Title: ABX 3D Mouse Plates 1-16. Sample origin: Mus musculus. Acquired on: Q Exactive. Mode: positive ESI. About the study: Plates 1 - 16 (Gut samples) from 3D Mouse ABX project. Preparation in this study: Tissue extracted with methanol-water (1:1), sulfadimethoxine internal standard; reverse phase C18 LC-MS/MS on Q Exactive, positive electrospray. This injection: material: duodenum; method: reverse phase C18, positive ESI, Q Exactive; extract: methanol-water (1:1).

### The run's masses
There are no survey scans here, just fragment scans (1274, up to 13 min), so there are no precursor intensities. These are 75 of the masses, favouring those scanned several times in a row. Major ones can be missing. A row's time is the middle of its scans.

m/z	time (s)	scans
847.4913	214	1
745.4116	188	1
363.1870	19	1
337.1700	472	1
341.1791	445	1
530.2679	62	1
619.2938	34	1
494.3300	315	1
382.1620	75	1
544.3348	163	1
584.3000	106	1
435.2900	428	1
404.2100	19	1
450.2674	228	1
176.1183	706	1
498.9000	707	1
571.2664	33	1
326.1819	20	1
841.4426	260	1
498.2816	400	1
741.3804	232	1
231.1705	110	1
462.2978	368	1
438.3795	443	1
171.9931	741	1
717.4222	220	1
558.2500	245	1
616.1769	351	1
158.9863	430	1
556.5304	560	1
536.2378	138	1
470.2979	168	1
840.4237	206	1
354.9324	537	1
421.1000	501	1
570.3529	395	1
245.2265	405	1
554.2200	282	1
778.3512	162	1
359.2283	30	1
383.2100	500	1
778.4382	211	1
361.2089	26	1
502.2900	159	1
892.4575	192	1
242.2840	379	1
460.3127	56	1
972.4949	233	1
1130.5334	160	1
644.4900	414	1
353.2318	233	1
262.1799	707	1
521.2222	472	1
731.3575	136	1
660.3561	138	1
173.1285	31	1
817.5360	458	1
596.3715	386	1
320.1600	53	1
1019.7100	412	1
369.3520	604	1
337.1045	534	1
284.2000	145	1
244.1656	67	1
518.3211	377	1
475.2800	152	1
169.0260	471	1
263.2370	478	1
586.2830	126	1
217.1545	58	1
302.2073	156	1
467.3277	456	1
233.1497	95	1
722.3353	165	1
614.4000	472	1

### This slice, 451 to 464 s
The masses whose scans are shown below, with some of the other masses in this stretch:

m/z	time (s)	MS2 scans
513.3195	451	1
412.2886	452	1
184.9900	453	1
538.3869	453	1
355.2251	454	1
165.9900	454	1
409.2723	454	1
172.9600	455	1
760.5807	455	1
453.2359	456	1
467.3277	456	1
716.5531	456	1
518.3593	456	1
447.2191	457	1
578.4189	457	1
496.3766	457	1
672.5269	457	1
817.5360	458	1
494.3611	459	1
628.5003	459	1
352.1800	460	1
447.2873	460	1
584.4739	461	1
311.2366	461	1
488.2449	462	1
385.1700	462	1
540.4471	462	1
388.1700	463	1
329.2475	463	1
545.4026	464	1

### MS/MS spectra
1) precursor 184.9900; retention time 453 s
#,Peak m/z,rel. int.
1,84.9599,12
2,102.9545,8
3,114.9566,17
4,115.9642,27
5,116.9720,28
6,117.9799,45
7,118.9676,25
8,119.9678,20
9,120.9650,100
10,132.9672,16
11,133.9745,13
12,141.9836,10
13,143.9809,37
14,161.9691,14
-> Likely inorganic or metal-containing ion. (p = 0.80)

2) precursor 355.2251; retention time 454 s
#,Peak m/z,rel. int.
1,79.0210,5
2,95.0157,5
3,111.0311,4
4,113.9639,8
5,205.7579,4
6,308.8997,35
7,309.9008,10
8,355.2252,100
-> Tentative composition C21H32NaO3+. A better scan would help confirm this.

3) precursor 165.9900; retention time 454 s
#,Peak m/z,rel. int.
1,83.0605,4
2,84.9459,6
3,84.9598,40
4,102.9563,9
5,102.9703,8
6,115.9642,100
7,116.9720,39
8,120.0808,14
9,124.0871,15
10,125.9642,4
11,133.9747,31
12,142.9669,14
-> Likely inorganic or metal-containing ion. (p = 0.80)

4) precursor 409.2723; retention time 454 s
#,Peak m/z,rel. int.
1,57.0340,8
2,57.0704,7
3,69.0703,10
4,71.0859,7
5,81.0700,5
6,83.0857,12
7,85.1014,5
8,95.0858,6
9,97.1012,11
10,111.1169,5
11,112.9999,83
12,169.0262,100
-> Ion C20H42O6P+, likely [M+H]+ of C20H41O6P; structure open. (p = 0.90).
Fragment ions:
  57.0340 C3H5O+
  57.0704 C4H9+
  69.0703 C5H9+
  71.0859 C5H11+
  81.0700 C6H9+
  83.0857 C6H11+
  85.1014 C6H13+
  95.0858 C7H11+
  97.1012 C7H13+
  111.1169 C8H15+
  112.9999 CH6O4P+
  169.0262 C4H10O5P+
Candidates for C20H41O6P [M+H]+, with the chance of each:
  0.19 CCCCCCCCCCCCCCCC1OCC(COP(=O)(O)OC)O1 (in silico)
  0.81 not listed

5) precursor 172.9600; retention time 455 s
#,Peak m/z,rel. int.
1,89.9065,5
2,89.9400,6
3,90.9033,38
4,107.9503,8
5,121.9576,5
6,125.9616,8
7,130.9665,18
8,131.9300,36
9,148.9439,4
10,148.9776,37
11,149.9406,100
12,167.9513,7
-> Likely inorganic or metal-containing ion. (p = 0.80)

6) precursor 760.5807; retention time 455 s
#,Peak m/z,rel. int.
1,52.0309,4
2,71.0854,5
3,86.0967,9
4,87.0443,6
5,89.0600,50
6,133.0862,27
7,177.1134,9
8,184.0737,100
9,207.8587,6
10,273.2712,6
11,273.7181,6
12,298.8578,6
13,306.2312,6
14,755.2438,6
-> By mass alone: 133.0862 C6H13O3+, 89.0600 C4H9O2+, 87.0443 C4H7O2+, 86.0967 C5H12N+.

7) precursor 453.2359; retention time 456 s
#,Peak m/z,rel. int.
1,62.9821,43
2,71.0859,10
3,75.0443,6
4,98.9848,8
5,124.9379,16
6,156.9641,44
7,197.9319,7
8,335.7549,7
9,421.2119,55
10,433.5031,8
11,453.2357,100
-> Comes out with scan 4, and the two masses fit one molecule, C20H41O6P, as [M+H]+ there and [M+2Na-H]+ here. Without that clue: The ion is C24H34N2NaO5+. Another ion of the same compound would help confirm this.

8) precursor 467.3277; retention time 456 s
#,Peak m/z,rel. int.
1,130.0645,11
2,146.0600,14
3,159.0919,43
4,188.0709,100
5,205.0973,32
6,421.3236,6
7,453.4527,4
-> A weak lead: FA 18:2 amide of tryptophan, C29H42N2O3, [M+H]+. (p = 0.68).
Fragment ions:
  130.0645 C9H8N+
  146.0600 C9H8NO+
  159.0919 C10H11N2+
  188.0709 C11H10NO2+
  205.0973 C11H13N2O2+

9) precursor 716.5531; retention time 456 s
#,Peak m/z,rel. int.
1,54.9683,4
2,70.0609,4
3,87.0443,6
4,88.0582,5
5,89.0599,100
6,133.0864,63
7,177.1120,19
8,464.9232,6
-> Ion C36H78NO12+, likely [M+NH4]+ of C36H74O12; structure open. (p = 0.75). Class: Organooxygen compounds.
Fragment ions:
  87.0443 C4H7O2+
  89.0599 C4H9O2+
  133.0864 C6H13O3+
  177.1120 C8H17O4+
Candidates for C36H74O12 [M+NH4]+, with the chance of each:
  0.46 CCCCCCCCCCCCCCOCCOCCOCCOCCOCCOCCOCCOCCOCCOCCOCCO
  0.54 not listed

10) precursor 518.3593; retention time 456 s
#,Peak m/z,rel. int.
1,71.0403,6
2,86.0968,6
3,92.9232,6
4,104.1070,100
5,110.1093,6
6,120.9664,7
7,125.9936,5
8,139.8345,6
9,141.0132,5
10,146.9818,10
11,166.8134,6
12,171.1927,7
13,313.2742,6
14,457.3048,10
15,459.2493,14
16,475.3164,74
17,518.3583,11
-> Ion C25H54NNaO6P+, likely [M+Na]+ of C25H54NO6P; structure open. (p = 0.81). Class: Glycerophospholipids.
Fragment ions:
  86.0968 C5H12N+
  104.1070 C5H14NO+
  146.9818 C2H5NaO4P+
  313.2742 C19H37O3+
  457.3048 C23H47NaO5P+ (loss of C2H7NO)
  475.3164 C23H49NaO6P+ (loss of C2H5N)
  518.3583 C25H54NNaO6P+ precursor

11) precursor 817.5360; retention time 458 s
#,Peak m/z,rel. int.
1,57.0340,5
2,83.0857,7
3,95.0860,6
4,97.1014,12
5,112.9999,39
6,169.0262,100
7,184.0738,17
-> Elutes with scan 4, and together they fit one molecule, C20H41O6P, as [M+H]+ there and [2M+H]+ here. So this ion is probably C40H83O12P2+.
Fragment ions:
  57.0340 C3H5O+
  83.0857 C6H11+
  95.0860 C7H11+
  97.1014 C7H13+
  112.9999 CH6O4P+
  169.0262 C4H10O5P+

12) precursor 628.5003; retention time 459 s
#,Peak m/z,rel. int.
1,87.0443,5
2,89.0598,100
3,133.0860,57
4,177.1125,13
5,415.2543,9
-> [M+NH4]+ of C32H66O10; a weak lead is CCCCCCCCCCCCCCOCCOCCOCCOCCOCCOCCOCCOCCOCCO or something close to it. (p = 0.66). Class: Organooxygen compounds.
Fragment ions:
  87.0443 C4H7O2+
  89.0598 C4H9O2+
  133.0860 C6H13O3+
  177.1125 C8H17O4+
  415.2543 C18H39O10+

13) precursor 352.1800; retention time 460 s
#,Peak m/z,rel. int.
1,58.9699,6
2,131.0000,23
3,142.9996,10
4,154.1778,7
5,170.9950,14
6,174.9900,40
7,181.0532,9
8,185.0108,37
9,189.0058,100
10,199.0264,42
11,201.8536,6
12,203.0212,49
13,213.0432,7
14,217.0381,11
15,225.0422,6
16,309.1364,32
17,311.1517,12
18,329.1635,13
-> Likely metal adduct ion. (p = 0.76)

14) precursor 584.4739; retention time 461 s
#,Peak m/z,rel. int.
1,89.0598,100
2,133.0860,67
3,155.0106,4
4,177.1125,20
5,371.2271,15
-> [M+NH4]+ of C30H62O9; a weak lead is CCCCCCCCCCCCCCOCCOCCOCCOCCOCCOCCOCCOCCO or something close to it. (p = 0.60). Class: Organooxygen compounds.
Fragment ions:
  89.0598 C4H9O2+
  133.0860 C6H13O3+
  177.1125 C8H17O4+
  371.2271 C16H35O9+

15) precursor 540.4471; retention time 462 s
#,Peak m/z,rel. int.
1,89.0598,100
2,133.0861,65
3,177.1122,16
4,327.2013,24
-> [M+NH4]+ of C28H58O8; a weak lead is CCCCCCCCCCCCCCOCCOCCOCCOCCOCCOCCOCCO or something close to it. (p = 0.61). Class: Organooxygen compounds.
Fragment ions:
  327.2013 C14H31O8+

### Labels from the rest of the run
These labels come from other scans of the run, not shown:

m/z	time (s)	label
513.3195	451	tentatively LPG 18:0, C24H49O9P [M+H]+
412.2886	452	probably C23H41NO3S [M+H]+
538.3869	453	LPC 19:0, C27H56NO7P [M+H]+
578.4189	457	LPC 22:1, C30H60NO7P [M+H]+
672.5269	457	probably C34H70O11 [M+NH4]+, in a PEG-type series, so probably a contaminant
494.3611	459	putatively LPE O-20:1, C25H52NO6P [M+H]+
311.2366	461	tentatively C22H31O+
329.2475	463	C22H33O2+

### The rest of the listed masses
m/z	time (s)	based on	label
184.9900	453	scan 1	probably an inorganic or metal-containing ion
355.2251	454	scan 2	tentatively C21H32NaO3+
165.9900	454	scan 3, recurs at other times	probably an inorganic or metal-containing ion (perhaps background, or a peak's tail)
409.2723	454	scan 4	probably C20H41O6P [M+H]+
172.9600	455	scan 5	probably an inorganic or metal-containing ion
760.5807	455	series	likely an ethoxylated polymer, one of a series 44.026 Da apart in neutral mass
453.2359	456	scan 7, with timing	probably C24H34N2NaO5+, though it may just be [M+2Na-H]+ of the molecule that gives 409.2723 (C20H41O6P)
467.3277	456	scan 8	tentatively FA 18:2 amide of tryptophan, C29H42N2O3 [M+H]+
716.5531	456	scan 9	probably C36H74O12 [M+NH4]+, in a PEG-type series, so probably a contaminant
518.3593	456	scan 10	probably C25H54NO6P [M+Na]+
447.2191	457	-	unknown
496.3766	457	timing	probably [M+H]+ of the molecule that gives 518.3593 (C25H54NO6P)
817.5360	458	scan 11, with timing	probably [2M+H]+ of the molecule that gives 409.2723 (C20H41O6P)
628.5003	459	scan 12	tentatively CCCCCCCCCCCCCCOCCOCCOCCOCCOCCOCCOCCOCCOCCO or an isomer, C32H66O10 [M+NH4]+, usually a lab contaminant
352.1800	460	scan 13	probably a metal adduct ion
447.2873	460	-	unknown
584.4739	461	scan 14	tentatively CCCCCCCCCCCCCCOCCOCCOCCOCCOCCOCCOCCOCCO or an isomer, C30H62O9 [M+NH4]+, usually a lab contaminant
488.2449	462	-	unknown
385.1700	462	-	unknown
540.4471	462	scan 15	tentatively CCCCCCCCCCCCCCOCCOCCOCCOCCOCCOCCOCCO or an isomer, C28H58O8 [M+NH4]+, usually a lab contaminant
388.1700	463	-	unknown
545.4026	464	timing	probably [M+Na]+ of the molecule that gives 540.4471 (tentatively CCCCCCCCCCCCCCOCCOCCOCCOCCOCCOCCOCCO or an isomer), usually a lab contaminant

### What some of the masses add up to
- At 454 s, 2 masses probably come from one molecule, C20H41O6P: 409.2723 [M+H]+ and 817.5360 [2M+H]+.
- At 456 s, 2 masses probably come from one molecule, C25H54NO6P: 518.3593 [M+Na]+ and 496.3766 [M+H]+.
- At 462 s, 2 masses probably come from one molecule, tentatively CCCCCCCCCCCCCCOCCOCCOCCOCCOCCOCCOCCO or an isomer (C28H58O8), usually a lab contaminant: 540.4471 [M+NH4]+ and 545.4026 [M+Na]+.